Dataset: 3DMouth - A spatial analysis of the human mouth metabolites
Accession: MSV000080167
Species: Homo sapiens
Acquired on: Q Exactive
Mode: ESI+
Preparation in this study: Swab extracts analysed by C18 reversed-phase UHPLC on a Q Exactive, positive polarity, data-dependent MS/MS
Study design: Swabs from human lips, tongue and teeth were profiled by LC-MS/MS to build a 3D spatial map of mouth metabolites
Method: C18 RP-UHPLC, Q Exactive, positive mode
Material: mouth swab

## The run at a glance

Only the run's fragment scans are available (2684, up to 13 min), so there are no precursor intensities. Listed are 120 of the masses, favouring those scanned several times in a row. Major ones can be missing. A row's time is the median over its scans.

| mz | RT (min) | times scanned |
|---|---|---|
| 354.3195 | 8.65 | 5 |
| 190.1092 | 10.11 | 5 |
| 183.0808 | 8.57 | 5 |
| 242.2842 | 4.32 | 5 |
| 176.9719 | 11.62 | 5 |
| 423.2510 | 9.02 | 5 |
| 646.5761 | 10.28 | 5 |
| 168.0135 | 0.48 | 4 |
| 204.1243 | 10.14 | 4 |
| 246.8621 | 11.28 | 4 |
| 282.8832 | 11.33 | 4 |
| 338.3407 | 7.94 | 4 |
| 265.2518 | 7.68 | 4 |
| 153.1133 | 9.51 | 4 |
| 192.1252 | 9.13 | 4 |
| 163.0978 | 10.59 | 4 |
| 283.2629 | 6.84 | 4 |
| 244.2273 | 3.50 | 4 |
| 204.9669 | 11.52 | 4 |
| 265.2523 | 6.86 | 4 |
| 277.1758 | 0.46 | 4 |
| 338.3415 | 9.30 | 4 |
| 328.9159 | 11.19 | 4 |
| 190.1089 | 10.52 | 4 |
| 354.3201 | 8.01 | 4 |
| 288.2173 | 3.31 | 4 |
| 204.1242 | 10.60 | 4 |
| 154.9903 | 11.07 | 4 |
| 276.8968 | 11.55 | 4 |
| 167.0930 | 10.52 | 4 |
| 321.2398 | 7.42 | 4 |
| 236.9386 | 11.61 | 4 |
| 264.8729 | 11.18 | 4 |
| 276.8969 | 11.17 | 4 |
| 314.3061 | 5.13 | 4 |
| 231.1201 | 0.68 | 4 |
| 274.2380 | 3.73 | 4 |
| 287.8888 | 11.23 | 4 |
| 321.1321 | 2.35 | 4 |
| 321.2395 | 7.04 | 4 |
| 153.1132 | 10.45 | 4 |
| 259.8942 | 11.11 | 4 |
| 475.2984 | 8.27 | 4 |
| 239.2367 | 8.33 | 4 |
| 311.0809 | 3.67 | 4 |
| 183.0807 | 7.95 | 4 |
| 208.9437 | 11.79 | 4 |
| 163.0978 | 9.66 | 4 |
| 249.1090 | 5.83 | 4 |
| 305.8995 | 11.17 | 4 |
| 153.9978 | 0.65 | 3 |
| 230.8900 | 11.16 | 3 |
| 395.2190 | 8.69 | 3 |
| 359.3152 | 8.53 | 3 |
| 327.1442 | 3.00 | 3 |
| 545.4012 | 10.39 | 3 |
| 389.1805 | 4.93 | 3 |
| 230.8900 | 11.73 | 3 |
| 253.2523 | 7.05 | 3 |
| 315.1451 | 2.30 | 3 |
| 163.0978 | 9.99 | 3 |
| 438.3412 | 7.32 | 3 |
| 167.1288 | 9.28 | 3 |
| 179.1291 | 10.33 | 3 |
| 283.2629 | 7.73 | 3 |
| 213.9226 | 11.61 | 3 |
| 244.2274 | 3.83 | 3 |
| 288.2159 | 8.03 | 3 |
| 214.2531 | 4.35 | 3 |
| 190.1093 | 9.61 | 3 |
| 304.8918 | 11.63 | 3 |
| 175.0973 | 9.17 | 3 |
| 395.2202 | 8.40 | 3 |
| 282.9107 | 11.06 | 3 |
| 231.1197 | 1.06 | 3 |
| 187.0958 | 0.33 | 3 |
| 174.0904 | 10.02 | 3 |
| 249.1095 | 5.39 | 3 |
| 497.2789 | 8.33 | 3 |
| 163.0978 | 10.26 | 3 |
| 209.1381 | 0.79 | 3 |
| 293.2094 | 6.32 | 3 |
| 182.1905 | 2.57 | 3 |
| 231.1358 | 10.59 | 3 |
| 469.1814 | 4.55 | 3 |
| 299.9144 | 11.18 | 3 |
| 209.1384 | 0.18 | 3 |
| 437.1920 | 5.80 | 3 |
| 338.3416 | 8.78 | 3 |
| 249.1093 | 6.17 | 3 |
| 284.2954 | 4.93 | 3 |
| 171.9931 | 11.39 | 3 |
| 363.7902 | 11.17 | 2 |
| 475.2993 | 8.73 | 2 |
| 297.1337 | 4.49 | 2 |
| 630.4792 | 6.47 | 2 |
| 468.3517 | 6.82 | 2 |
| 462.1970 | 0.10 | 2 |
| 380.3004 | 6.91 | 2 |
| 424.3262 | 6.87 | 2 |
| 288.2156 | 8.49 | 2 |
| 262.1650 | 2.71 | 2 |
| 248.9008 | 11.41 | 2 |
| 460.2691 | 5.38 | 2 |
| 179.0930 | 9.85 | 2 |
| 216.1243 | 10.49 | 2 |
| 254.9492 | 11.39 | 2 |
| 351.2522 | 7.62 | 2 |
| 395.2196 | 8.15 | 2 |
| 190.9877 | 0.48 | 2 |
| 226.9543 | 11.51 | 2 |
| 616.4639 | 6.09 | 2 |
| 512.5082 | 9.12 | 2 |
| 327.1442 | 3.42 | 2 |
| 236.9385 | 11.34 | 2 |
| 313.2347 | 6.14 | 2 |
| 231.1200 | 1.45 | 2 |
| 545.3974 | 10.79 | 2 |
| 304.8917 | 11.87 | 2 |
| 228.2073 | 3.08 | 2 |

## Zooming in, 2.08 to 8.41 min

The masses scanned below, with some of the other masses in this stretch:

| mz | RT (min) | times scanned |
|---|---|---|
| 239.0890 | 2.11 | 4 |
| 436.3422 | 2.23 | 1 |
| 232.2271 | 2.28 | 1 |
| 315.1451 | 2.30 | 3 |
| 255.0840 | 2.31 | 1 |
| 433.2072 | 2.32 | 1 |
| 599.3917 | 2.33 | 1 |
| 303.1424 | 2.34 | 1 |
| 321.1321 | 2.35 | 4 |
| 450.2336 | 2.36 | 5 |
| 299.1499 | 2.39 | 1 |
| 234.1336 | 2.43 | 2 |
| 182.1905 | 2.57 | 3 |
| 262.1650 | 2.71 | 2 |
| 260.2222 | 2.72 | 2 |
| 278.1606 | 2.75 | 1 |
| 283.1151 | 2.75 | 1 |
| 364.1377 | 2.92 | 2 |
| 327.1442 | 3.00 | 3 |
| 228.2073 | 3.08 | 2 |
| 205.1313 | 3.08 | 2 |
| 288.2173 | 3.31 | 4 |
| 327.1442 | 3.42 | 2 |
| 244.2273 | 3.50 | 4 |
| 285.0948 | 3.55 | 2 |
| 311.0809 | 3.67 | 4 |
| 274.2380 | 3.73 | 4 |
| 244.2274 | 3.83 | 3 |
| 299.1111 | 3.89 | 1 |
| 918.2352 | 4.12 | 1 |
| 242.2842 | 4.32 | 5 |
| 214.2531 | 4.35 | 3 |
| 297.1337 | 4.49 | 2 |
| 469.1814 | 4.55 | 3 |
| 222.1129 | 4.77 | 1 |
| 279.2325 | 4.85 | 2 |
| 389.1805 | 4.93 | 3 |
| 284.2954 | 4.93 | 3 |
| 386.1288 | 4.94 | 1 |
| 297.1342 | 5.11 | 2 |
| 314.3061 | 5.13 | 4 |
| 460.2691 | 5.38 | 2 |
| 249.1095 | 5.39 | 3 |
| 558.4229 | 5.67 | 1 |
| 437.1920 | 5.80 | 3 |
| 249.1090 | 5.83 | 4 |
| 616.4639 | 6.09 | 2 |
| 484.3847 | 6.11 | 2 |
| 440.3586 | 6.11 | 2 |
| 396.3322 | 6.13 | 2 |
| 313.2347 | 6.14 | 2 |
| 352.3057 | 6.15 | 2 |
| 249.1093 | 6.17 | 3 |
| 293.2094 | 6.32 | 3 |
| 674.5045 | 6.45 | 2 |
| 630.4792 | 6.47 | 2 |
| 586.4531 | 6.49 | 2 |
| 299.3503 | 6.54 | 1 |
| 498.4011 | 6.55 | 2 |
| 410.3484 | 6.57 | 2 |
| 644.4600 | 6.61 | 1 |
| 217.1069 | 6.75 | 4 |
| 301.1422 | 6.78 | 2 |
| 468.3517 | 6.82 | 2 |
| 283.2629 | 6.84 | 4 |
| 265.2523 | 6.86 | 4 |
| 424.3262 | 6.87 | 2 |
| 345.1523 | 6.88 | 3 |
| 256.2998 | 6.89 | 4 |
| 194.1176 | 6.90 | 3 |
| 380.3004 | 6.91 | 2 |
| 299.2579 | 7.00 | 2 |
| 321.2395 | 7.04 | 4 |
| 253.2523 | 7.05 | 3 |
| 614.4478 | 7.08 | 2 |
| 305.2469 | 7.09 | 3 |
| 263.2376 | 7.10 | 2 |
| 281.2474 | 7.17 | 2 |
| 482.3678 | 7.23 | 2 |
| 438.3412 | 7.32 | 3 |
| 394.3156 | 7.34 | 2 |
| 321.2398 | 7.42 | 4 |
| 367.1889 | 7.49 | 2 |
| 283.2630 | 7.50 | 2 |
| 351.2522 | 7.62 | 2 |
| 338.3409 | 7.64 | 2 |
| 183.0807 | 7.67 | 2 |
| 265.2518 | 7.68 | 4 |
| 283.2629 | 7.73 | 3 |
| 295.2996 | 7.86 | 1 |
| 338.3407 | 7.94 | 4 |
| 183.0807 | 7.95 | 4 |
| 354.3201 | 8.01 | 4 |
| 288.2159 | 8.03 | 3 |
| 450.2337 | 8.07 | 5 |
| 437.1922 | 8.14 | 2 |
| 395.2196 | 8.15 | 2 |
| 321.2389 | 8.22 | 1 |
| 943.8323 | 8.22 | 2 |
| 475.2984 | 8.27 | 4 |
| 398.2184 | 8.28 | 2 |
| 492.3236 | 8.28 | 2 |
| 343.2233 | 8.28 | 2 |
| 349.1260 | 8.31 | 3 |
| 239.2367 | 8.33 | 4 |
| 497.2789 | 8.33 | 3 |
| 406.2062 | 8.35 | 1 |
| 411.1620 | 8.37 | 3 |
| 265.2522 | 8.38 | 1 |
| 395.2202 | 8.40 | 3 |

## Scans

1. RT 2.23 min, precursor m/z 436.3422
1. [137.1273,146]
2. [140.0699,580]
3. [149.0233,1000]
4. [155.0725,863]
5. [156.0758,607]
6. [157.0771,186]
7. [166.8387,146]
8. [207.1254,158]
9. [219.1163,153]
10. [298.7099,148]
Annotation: Tentative composition C26H46NO4+. A better scan would help confirm this.
Assigned peaks:
- 219.1163 C17H15+
- 155.0725 C8H11O3+
- 149.0233 C8H5O3+
- 140.0699 C7H10NO2+

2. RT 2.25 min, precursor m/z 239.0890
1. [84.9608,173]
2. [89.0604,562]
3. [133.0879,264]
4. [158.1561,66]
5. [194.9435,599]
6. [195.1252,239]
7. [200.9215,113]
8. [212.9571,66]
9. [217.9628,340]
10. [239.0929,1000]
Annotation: Ion formula C10H16NaO5+; adduct and structure open. Another ion of the same compound would help confirm this.

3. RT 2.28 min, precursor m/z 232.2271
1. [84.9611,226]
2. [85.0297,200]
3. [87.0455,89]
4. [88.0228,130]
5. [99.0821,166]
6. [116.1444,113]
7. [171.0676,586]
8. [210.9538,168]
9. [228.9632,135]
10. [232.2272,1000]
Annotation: Small ions: 116.1444 C7H18N+.

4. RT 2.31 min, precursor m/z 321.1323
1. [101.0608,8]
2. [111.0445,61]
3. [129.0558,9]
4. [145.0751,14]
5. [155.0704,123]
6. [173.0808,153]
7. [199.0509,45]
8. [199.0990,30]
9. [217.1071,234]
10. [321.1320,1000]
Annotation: Not annotated.

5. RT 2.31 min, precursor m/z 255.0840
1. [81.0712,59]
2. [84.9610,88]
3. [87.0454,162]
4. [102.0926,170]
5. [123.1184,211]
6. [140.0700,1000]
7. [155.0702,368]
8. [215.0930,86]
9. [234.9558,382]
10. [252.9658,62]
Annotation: Small ions: 123.1184 C9H15+, 87.0454 C4H7O2+, 81.0712 C6H9+.

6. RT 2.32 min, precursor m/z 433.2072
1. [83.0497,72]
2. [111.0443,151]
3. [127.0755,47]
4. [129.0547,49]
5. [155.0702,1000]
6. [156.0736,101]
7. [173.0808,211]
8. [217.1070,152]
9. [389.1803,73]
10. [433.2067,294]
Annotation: Tentatively 1,4,7,14,17,20-hexaoxacyclohexacosane-8,13,21,26-tetrone, O=C1CCCCC(=O)OCCOCCOC(=O)CCCCC(=O)OCCOCCO1 (C20H32O10, [M+H]+). Likely class: Carboxylic acids and derivatives.
Ranked candidates for C20H32O10 [M+H]+:
- 1,4,7,14,17,20-hexaoxacyclohexacosane-8,13,21,26-tetrone, O=C1CCCCC(=O)OCCOCCOC(=O)CCCCC(=O)OCCOCCO1: 67%
- not listed: 33%
Assigned peaks:
- 433.2067 precursor
- 389.1803 C18H29O9+ loss of C2H4O
- 217.1070 C10H17O5+
- 173.0808 C8H13O4+
- 155.0702 C8H11O3+
- 129.0547 C6H9O3+
- 127.0755 C7H11O2+
- 111.0443 C6H7O2+
- 83.0497 C5H7O+

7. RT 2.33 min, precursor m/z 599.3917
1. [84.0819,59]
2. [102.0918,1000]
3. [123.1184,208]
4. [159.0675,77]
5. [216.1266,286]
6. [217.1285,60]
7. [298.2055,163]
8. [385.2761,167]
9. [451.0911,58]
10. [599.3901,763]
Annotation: Small ions: 123.1184 C9H15+, 84.0819 C5H10N+.

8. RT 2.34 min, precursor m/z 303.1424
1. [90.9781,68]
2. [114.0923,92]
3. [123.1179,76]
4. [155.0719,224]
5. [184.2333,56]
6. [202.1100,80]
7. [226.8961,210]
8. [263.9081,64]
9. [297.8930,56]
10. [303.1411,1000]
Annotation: Ion formula C12H24NaO7+; adduct and structure open. Another ion of the same compound would help confirm this.

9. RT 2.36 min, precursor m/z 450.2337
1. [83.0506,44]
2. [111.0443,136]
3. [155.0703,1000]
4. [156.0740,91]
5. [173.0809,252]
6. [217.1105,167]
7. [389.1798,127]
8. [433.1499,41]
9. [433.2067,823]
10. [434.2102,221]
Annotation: Likely 1,4,7,14,17,20-hexaoxacyclohexacosane-8,13,21,26-tetrone, O=C1CCCCC(=O)OCCOCCOC(=O)CCCCC(=O)OCCOCCO1 (C20H32O10, [M+NH4]+). Likely class: Carboxylic acids and derivatives.
Ranked candidates for C20H32O10 [M+NH4]+:
- 1,4,7,14,17,20-hexaoxacyclohexacosane-8,13,21,26-tetrone, O=C1CCCCC(=O)OCCOCCOC(=O)CCCCC(=O)OCCOCCO1: 74%
- not listed: 26%
Assigned peaks:
- 433.2067 C20H33O10+ loss of NH3
- 389.1798 C18H29O9+ loss of C2H7NO
- 173.0809 C8H13O4+
- 155.0703 C8H11O3+
- 111.0443 C6H7O2+
- 83.0506 C5H7O+

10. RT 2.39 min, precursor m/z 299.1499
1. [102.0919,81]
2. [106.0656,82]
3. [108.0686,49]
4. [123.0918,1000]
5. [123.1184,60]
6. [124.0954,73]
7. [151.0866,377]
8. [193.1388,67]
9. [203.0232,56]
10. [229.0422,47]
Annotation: Tentative formulas, best first: C16H19N4O2+, score 0.19. Small ions: 123.1184 C9H15+.

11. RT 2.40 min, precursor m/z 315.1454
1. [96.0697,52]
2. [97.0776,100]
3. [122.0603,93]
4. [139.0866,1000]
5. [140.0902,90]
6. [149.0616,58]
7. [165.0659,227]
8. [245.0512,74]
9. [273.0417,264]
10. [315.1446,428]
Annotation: Tentative formulas, best first: C16H19N4O3+, score 0.30. Small ions: 97.0776 C5H9N2+.

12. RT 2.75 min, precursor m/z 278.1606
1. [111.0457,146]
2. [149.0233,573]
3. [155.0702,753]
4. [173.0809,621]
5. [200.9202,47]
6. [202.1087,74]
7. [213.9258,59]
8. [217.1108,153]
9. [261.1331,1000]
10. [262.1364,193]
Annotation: Tentatively 1,4,7,10-tetraoxacyclohexadecane-11,16-dione, O=C1CCCCC(=O)OCCOCCOCCO1 or a related isomer (C12H20O6, [M+NH4]+).
Ranked candidates for C12H20O6 [M+NH4]+:
- 1,4,7,10-tetraoxacyclohexadecane-11,16-dione, O=C1CCCCC(=O)OCCOCCOCCO1: 38%
- 1,4,7,10,13,16-hexaoxacyclooctadeca-11,17-diene, C1=COCCOCCOCCOC=COCCO1: 4%
- C1COCCOCC2(OCCOCCO1)C1OC12: 4%
- not listed: 54%
Assigned peaks:
- 261.1331 C12H21O6+ loss of NH3
- 202.1087 C9H16NO4+ loss of C3H8O2
- 173.0809 C8H13O4+
- 149.0233 C8H5O3+
- 111.0457 C6H7O2+

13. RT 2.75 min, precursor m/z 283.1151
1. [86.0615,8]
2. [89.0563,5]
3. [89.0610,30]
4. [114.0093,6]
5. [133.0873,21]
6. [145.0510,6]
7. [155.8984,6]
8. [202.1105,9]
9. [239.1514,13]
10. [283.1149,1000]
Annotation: Elutes with scan 12, and the two masses fit one molecule, C12H20O6, as [M+NH4]+ there and [M+Na]+ here. So this ion is probably C12H20NaO6+.
Assigned peaks:
- 283.1149 precursor
- 145.0510 C6H9O4+
- 133.0873 C6H13O3+
- 89.0610 C4H9O2+

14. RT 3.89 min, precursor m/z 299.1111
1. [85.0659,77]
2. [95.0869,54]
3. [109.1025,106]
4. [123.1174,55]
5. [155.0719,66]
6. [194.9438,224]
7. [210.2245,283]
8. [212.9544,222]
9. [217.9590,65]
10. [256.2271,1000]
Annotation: Small ions: 109.1025 C8H13+, 95.0869 C7H11+.

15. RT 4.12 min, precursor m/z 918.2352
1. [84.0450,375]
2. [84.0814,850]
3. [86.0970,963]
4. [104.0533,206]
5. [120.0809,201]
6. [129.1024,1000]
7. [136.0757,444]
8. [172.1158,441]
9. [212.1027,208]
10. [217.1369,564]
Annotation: Small ions: 86.0970 C5H12N+, 84.0814 C5H10N+, 84.0450 C4H6NO+. Commonly read as 86.0970 (leucine or isoleucine immonium), 84.0814 (lysine or pipecolate immonium), 84.0450 (glutamate or glutamine fragment), though other structures fit.

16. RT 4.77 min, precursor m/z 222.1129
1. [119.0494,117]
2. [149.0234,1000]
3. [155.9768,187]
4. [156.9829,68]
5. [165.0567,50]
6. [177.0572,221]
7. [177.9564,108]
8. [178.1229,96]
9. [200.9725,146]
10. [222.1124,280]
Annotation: Ion formula C12H16NO3+; adduct and structure open.
Assigned peaks:
- 222.1124 precursor
- 178.1229 C11H16NO+ loss of CO2
- 177.0572 C10H9O3+ loss of C2H7N
- 165.0567 C9H9O3+ loss of C3H7N
- 149.0234 C8H5O3+ loss of C4H11N
- 119.0494 C8H7O+

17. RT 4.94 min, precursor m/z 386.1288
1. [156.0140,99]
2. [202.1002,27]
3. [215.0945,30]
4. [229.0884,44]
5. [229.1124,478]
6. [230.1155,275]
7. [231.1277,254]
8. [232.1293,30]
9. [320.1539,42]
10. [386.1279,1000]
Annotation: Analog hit: Sulfapyrazole | Cc1cc(NS(=O)(=O)c2ccc(N)cc2)n(-c2ccccc2)n1 | [M+H]+ | delta +57.0215 | +C2H3NO. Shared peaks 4, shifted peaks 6. Formula C18H19N5O3S, [M+H]+. The scaffold is a hypothesis.
Assigned peaks:
- 386.1279 precursor
- 215.0945 C11H11N4O+

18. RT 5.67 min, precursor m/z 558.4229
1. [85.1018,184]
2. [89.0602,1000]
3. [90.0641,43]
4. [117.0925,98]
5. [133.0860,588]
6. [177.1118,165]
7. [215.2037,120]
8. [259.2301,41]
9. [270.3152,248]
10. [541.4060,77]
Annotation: Ion formula C27H60NO10+; adduct and structure open.
Assigned peaks:
- 270.3152 C18H40N+
- 259.2301 C15H31O3+
- 215.2037 C13H27O2+
- 177.1118 C8H17O4+
- 133.0860 C6H13O3+
- 117.0925 C6H13O2+
- 89.0602 C4H9O2+
- 85.1018 C6H13+

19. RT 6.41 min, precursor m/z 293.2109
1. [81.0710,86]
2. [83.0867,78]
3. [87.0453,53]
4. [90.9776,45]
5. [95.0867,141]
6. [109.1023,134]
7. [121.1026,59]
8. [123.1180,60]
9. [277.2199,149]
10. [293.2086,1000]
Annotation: Tentative formulas, best first: C18H29O3+, score 0.75. Under C18H29O3+: fragments: 123.1180 C9H15+, 121.1026 C9H13+, 109.1023 C8H13+, 95.0867 C7H11+, 87.0453 C4H7O2+, 83.0867 C6H11+, 81.0710 C6H9+.

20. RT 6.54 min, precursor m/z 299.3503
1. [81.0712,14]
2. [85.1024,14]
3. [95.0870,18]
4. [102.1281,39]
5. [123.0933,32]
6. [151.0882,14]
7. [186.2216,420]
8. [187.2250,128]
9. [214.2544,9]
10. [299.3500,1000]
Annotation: Ion formula C20H44N+; adduct and structure open. Likely class: Organonitrogen compounds. The selected precursor is its M+1 isotope peak.

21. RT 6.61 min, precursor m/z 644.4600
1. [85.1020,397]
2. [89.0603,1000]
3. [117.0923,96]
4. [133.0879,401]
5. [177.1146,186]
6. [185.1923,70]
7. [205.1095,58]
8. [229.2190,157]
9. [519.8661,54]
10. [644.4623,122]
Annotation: C31H66NO12+; most likely C31H62O12 as [M+NH4]+. No structure assigned.
Ranked candidates for C31H62O12 [M+NH4]+:
- CCCCCCCCCCOCCOCCOCCOCCOCCOCCOCCOCCOCCOCCC(=O)O: 25%
- CCCCCCCCCCOCCOCCOCCOCCOCCOCCOCCOCCOCCOCCOC=O (in silico): 4%
- not listed: 71%
Assigned peaks:
- 644.4623 precursor
- 229.2190 C14H29O2+
- 205.1095 C9H17O5+
- 185.1923 C12H25O+
- 177.1146 C8H17O4+
- 133.0879 C6H13O3+
- 117.0923 C6H13O2+
- 89.0603 C4H9O2+
- 85.1020 C6H13+

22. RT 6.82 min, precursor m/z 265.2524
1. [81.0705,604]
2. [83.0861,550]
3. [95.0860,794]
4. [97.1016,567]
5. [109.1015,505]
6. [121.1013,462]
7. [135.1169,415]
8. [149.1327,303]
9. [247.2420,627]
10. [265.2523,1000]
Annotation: Ion formula C18H33O+; adduct and structure open.
Assigned peaks:
- 265.2523 precursor
- 247.2420 C18H31+ loss of H2O
- 149.1327 C11H17+
- 135.1169 C10H15+
- 121.1013 C9H13+
- 109.1015 C8H13+
- 97.1016 C7H13+
- 95.0860 C7H11+
- 83.0861 C6H11+
- 81.0705 C6H9+

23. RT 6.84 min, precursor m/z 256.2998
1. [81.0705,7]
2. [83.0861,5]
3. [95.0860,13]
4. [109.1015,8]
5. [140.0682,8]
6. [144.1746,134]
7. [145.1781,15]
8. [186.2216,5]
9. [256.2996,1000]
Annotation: Ion formula C17H38N+; adduct and structure open.
Assigned peaks:
- 256.2996 precursor
- 186.2216 C12H28N+ loss of C5H10
- 144.1746 C9H22N+

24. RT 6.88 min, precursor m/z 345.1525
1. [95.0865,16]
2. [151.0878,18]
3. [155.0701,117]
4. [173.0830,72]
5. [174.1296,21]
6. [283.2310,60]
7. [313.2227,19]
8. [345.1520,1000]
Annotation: Ion formula C14H26NaO8+; adduct and structure open. Likely class: Fatty Acyls. Another ion of the same compound would help confirm this.
Assigned peaks:
- 345.1520 precursor
- 173.0830 C8H13O4+
- 95.0865 C7H11+

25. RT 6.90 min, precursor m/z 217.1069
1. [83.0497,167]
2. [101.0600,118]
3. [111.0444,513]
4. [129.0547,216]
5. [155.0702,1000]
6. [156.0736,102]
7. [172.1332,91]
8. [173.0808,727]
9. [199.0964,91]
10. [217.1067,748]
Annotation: Ion formula C10H17O5+; adduct and structure open.
Assigned peaks:
- 217.1067 precursor
- 199.0964 C10H15O4+ loss of H2O
- 173.0808 C8H13O4+ loss of C2H4O
- 155.0702 C8H11O3+ loss of C2H6O2
- 129.0547 C6H9O3+ loss of C4H8O2
- 111.0444 C6H7O2+
- 101.0600 C5H9O2+
- 83.0497 C5H7O+

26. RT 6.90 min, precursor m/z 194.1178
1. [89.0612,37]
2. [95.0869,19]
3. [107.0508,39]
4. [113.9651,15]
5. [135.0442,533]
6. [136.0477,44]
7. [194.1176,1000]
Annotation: Ion formula C11H16NO2+; adduct and structure open.
Assigned peaks:
- 194.1176 precursor
- 135.0442 C8H7O2+ loss of C3H9N
- 107.0508 C7H7O+ loss of C4H9NO

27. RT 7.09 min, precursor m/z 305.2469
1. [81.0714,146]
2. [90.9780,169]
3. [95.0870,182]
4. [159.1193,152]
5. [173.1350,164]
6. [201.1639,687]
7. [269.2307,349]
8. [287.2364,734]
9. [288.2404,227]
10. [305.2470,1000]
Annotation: Ion formula C20H33O2+; adduct and structure open. Another ion of the same compound would help confirm this.
Assigned peaks:
- 305.2470 precursor
- 287.2364 C20H31O+ loss of H2O
- 201.1639 C15H21+
- 173.1350 C13H17+
- 159.1193 C12H15+
- 95.0870 C7H11+
- 81.0714 C6H9+

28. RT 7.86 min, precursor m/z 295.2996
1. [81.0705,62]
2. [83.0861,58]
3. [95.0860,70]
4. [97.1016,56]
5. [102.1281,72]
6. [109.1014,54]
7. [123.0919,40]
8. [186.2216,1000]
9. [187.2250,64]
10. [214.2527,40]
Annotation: Ion formula C20H39O+; adduct and structure open. A better scan would help confirm this. Much of the strong signal is not assigned to this ion.

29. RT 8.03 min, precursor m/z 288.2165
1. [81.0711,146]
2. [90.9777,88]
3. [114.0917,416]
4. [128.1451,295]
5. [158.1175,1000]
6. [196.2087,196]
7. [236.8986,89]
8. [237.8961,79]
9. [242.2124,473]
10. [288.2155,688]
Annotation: Tentative formulas, best first: C15H30NO4+, score 0.85. If right, neutral C15H29NO4, [M+H]+. Under C15H30NO4+: peaks explained: 242.2124 C14H28NO2+, 196.2087 C13H26N+, 158.1175 C8H16NO2+, 128.1451 C8H18N+, 114.0917 C6H12NO+, 81.0711 C6H9+. Neutral losses: CH2O2 to 242.2124.

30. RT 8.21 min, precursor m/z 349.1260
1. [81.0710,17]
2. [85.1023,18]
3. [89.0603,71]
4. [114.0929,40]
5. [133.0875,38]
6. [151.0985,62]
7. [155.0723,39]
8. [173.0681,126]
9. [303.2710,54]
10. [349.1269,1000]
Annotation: Small ions: 89.0603 C4H9O2+, 85.1023 C6H13+, 81.0710 C6H9+. Commonly read as 89.0603 (polyethylene glycol unit), though other structures fit.

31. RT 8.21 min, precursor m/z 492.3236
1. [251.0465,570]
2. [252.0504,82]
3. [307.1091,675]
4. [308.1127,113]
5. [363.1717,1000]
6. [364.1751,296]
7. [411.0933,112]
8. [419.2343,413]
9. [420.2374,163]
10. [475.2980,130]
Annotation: Tentatively bis(2,4-ditert-butylphenyl) hydrogen phosphate, CC(C)(C)c1ccc(OP(=O)(O)Oc2ccc(C(C)(C)C)cc2C(C)(C)C)c(C(C)(C)C)c1 (C28H43O4P, [M+NH4]+). Likely class: Organic phosphoric acids and derivatives.
Ranked candidates for C28H43O4P [M+NH4]+:
- bis(2,4-ditert-butylphenyl) hydrogen phosphate, CC(C)(C)c1ccc(OP(=O)(O)Oc2ccc(C(C)(C)C)cc2C(C)(C)C)c(C(C)(C)C)c1: 63%
- bis(2,6-ditert-butylphenyl) hydrogen phosphate, CC(C)(C)c1cccc(C(C)(C)C)c1OP(=O)(O)Oc1c(C(C)(C)C)cccc1C(C)(C)C: 4%
- bis(3,5-ditert-butylphenyl) hydrogen phosphate, CC(C)(C)c1cc(OP(=O)(O)Oc2cc(C(C)(C)C)cc(C(C)(C)C)c2)cc(C(C)(C)C)c1: 3%
- not listed: 30%
Assigned peaks:
- 475.2980 C28H44O4P+ loss of NH3
- 419.2343 C24H36O4P+ loss of C4H11N
- 363.1717 C20H28O4P+
- 307.1091 C16H20O4P+
- 251.0465 C12H12O4P+

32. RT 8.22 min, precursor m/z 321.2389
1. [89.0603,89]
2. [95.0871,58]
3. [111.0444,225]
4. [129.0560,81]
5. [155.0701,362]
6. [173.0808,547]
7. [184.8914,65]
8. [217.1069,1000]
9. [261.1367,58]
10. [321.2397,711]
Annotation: Tentative composition C18H34NaO3+. A better scan would help confirm this.

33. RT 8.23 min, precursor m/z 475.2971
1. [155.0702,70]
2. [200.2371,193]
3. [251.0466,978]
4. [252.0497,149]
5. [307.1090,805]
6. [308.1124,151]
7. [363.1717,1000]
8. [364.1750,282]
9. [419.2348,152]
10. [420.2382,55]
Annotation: Appears at about the same time as scan 31, and together they fit one molecule, C28H43O4P, as [M+NH4]+ there and [M+H]+ here. Tentatively bis(2,4-ditert-butylphenyl) hydrogen phosphate, CC(C)(C)c1ccc(OP(=O)(O)Oc2ccc(C(C)(C)C)cc2C(C)(C)C)c(C(C)(C)C)c1 (C28H43O4P, [M+H]+). Likely class: Organic phosphoric acids and derivatives.
Ranked candidates for C28H43O4P [M+H]+:
- bis(2,4-ditert-butylphenyl) hydrogen phosphate, CC(C)(C)c1ccc(OP(=O)(O)Oc2ccc(C(C)(C)C)cc2C(C)(C)C)c(C(C)(C)C)c1: 57%
- not listed: 43%
Assigned peaks:
- 419.2348 C24H36O4P+ loss of C4H8
- 363.1717 C20H28O4P+
- 307.1090 C16H20O4P+
- 251.0466 C12H12O4P+

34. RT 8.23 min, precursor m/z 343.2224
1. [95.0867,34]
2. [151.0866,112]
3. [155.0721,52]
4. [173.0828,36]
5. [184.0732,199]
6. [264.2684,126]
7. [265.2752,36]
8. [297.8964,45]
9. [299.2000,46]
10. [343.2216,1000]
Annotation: Small ions: 95.0867 C7H11+.

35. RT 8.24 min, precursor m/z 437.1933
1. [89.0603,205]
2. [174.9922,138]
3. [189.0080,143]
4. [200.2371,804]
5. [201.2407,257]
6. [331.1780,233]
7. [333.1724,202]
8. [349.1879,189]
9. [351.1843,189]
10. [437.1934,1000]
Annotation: Small ions: 89.0603 C4H9O2+. Commonly read as 89.0603 (polyethylene glycol unit), though other structures fit.

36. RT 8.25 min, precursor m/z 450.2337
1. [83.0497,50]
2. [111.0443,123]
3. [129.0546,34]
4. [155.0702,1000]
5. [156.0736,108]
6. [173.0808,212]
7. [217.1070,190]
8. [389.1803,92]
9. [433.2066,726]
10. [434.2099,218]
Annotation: Likely 1,4,7,14,17,20-hexaoxacyclohexacosane-8,13,21,26-tetrone, O=C1CCCCC(=O)OCCOCCOC(=O)CCCCC(=O)OCCOCCO1 (C20H32O10, [M+NH4]+).
Ranked candidates for C20H32O10 [M+NH4]+:
- 1,4,7,14,17,20-hexaoxacyclohexacosane-8,13,21,26-tetrone, O=C1CCCCC(=O)OCCOCCOC(=O)CCCCC(=O)OCCOCCO1: 74%
- not listed: 26%
Assigned peaks:
- 433.2066 C20H33O10+ loss of NH3
- 389.1803 C18H29O9+ loss of C2H7NO
- 217.1070 C10H17O5+
- 173.0808 C8H13O4+
- 155.0702 C8H11O3+
- 111.0443 C6H7O2+
- 83.0497 C5H7O+

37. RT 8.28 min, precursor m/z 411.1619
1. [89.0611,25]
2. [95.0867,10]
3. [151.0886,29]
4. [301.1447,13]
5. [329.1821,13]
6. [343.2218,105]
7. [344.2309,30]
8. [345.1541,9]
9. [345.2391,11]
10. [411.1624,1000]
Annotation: Ion formula C18H28NaO9+; adduct and structure open. Another ion of the same compound would help confirm this.

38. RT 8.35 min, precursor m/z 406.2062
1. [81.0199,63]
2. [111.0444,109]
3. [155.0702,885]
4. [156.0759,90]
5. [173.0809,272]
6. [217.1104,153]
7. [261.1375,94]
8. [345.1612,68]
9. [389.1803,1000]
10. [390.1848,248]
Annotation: Tentatively 1,4,7,14,17-pentaoxacyclotricosane-8,13,18,23-tetrone, O=C1CCCCC(=O)OCCOC(=O)CCCCC(=O)OCCOCCO1 or a related isomer (C18H28O9, [M+NH4]+).
Ranked candidates for C18H28O9 [M+NH4]+:
- 1,4,7,14,17-pentaoxacyclotricosane-8,13,18,23-tetrone, O=C1CCCCC(=O)OCCOC(=O)CCCCC(=O)OCCOCCO1: 36%
- not listed: 64%
Assigned peaks:
- 389.1803 C18H29O9+ loss of NH3
- 173.0809 C8H13O4+
- 155.0702 C8H11O3+
- 111.0444 C6H7O2+

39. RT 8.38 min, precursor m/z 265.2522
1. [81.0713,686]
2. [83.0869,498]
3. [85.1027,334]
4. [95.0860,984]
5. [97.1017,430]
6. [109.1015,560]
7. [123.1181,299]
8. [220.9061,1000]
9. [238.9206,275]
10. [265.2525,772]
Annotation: Tentative composition C18H33O+. A better scan would help confirm this.
Assigned peaks:
- 265.2525 precursor
- 123.1181 C9H15+
- 109.1015 C8H13+
- 97.1017 C7H13+
- 95.0860 C7H11+
- 85.1027 C6H13+
- 83.0869 C6H11+
- 81.0713 C6H9+

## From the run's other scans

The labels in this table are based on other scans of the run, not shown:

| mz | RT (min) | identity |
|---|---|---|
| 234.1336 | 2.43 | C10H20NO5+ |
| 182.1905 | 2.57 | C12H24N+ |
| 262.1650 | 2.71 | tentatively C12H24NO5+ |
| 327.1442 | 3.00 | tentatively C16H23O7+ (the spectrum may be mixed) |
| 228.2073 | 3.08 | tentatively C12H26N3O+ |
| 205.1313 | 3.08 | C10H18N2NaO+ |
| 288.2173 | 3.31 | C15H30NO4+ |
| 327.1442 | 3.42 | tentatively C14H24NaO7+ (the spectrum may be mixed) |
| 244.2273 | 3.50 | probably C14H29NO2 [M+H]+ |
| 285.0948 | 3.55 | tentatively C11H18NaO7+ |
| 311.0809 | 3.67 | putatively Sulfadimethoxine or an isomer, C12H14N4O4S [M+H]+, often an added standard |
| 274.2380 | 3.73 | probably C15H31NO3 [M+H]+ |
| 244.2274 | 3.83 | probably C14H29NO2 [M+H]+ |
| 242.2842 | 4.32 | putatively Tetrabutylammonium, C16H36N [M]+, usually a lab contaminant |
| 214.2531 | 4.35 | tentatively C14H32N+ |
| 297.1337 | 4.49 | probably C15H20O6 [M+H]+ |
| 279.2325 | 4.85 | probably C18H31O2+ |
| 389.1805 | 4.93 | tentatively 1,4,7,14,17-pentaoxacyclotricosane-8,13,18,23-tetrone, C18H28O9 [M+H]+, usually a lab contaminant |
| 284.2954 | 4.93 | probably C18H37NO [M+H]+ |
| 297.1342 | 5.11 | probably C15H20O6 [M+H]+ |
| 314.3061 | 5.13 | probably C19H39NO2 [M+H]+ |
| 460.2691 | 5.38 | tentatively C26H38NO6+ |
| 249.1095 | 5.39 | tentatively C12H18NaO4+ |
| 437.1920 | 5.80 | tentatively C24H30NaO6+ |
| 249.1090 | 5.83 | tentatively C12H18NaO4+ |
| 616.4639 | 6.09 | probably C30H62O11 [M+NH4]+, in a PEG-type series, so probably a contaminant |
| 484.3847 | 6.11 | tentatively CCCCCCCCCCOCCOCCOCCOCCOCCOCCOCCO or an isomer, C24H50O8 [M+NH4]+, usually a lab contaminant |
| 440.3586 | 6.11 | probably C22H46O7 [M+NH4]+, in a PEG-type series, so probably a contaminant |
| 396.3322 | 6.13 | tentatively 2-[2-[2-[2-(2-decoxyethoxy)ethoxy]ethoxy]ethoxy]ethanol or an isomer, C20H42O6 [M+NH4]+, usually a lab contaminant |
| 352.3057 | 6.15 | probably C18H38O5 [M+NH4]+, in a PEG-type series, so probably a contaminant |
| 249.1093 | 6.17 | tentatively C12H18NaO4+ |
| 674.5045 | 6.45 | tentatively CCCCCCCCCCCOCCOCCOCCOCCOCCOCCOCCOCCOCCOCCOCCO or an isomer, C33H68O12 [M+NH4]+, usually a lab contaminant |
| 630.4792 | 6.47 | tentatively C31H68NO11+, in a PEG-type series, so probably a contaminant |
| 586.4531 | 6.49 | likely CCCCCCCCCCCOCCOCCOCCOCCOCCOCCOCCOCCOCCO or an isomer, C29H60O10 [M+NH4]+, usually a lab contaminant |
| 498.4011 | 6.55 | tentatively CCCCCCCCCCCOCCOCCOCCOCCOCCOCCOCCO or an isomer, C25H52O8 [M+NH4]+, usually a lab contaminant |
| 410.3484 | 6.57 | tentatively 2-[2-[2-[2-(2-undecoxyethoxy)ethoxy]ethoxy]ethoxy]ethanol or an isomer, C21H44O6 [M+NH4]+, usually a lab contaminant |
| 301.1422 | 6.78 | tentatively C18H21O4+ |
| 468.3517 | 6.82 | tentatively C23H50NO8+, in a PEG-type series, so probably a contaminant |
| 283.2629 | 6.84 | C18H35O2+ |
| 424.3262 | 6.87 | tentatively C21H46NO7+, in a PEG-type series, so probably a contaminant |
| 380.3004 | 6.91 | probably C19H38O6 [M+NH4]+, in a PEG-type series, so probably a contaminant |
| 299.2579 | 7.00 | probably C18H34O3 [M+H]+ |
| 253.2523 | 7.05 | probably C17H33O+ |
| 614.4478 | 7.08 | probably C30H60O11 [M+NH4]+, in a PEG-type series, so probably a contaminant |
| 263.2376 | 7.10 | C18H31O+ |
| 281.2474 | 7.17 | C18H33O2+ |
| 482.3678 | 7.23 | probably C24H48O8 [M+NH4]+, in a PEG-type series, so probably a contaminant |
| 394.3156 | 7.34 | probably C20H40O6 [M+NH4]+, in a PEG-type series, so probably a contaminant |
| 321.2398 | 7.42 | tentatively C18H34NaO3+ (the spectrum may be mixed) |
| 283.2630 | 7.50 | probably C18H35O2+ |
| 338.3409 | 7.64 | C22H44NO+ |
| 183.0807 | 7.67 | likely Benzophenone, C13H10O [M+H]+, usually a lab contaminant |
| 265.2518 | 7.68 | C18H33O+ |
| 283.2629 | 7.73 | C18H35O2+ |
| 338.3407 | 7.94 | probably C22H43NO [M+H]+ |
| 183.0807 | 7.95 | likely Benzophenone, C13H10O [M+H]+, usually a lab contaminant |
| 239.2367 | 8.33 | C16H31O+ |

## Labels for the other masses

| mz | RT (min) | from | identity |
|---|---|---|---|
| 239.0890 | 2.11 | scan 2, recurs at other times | probably C10H16NaO5+ (perhaps background, or a peak's tail) |
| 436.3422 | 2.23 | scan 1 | tentatively C26H46NO4+ |
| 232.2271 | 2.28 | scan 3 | not assigned |
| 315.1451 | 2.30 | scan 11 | not assigned |
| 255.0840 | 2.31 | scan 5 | not assigned |
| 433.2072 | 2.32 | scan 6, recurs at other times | tentatively 1,4,7,14,17,20-hexaoxacyclohexacosane-8,13,21,26-tetrone, C20H32O10 [M+H]+, usually a lab contaminant (perhaps background, or a peak's tail) |
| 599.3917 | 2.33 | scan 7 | not assigned |
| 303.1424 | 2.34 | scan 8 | probably C12H24NaO7+ |
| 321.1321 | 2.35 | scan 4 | not assigned |
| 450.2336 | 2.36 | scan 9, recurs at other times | likely 1,4,7,14,17,20-hexaoxacyclohexacosane-8,13,21,26-tetrone, C20H32O10 [M+NH4]+, usually a lab contaminant (perhaps background, or a peak's tail) |
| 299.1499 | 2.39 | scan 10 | not assigned |
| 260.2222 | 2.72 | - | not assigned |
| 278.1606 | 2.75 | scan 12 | tentatively 1,4,7,10-tetraoxacyclohexadecane-11,16-dione or an isomer, C12H20O6 [M+NH4]+, usually a lab contaminant |
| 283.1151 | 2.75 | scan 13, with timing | probably [M+Na]+ of the molecule that gives 278.1606 (tentatively 1,4,7,10-tetraoxacyclohexadecane-11,16-dione or an isomer), usually a lab contaminant |
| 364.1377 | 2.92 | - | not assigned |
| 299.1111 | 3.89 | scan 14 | not assigned |
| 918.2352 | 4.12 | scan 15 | not assigned |
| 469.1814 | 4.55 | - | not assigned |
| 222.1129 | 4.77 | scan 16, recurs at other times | C12H16NO3+ (perhaps background, or a peak's tail) |
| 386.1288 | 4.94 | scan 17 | probably C18H19N5O3S [M+H]+ |
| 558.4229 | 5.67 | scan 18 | C27H60NO10+, in a PEG-type series, so probably a contaminant |
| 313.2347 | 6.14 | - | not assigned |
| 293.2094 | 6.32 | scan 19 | not assigned |
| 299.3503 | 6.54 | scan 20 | perhaps an isotope peak of C20H44N+ |
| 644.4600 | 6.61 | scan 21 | probably C31H62O12 [M+NH4]+, in a PEG-type series, so probably a contaminant |
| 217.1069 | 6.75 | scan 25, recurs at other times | C10H17O5+ (perhaps background, or a peak's tail) |
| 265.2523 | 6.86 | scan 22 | C18H33O+ |
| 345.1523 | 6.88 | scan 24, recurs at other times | probably C14H26NaO8+ (perhaps background, or a peak's tail) |
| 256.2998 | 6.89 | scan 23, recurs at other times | C17H38N+ (perhaps background, or a peak's tail) |
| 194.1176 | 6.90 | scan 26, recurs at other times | C11H16NO2+ (perhaps background, or a peak's tail) |
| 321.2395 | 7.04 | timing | probably [M+Na]+ of the molecule that gives 299.2579 (C18H34O3) |
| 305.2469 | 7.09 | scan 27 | probably C20H33O2+ |
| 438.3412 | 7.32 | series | probably a PEG-type polymer or detergent, one of a series with steps of C2H4O |
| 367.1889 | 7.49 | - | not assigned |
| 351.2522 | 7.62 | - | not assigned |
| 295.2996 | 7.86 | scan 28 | probably C20H39O+ (the spectrum may be mixed) |
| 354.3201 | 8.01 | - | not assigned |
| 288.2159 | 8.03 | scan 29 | not assigned |
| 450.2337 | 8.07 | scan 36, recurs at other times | likely 1,4,7,14,17,20-hexaoxacyclohexacosane-8,13,21,26-tetrone, C20H32O10 [M+NH4]+, usually a lab contaminant (perhaps background, or a peak's tail) |
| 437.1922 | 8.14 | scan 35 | not assigned |
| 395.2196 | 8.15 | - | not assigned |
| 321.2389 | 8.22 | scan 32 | tentatively C18H34NaO3+ |
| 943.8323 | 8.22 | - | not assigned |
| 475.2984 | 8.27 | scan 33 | tentatively bis(2,4-ditert-butylphenyl) hydrogen phosphate, C28H43O4P [M+H]+, usually a lab contaminant |
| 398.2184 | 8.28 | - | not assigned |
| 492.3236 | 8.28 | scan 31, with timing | probably [M+NH4]+ of the molecule that gives 475.2984 (C28H43O4P), usually a lab contaminant |
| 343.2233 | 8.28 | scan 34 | not assigned |
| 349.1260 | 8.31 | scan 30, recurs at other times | not assigned (perhaps background, or a peak's tail) |
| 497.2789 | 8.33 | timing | probably [M+Na]+ of the molecule that gives 475.2984 (C28H43O4P), usually a lab contaminant |
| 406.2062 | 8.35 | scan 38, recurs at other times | tentatively 1,4,7,14,17-pentaoxacyclotricosane-8,13,18,23-tetrone or an isomer, C18H28O9 [M+NH4]+, usually a lab contaminant (perhaps background, or a peak's tail) |
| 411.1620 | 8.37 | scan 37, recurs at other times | probably C18H28NaO9+ (perhaps background, or a peak's tail) |
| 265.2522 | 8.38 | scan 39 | tentatively C18H33O+ |
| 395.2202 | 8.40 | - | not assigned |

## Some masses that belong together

- At 2.75 min, 2 masses probably come from one molecule, tentatively 1,4,7,10-tetraoxacyclohexadecane-11,16-dione or an isomer (C12H20O6), usually a lab contaminant: 278.1606 [M+NH4]+ and 283.1151 [M+Na]+.
- At 7.00 min, 2 masses probably come from one molecule, C18H34O3: 299.2579 [M+H]+ and 321.2395 [M+Na]+.
- At 8.27 min, 3 masses probably come from one molecule, tentatively bis(2,4-ditert-butylphenyl) hydrogen phosphate (C28H43O4P), usually a lab contaminant: 475.2984 [M+H]+, 497.2789 [M+Na]+ and 492.3236 [M+NH4]+.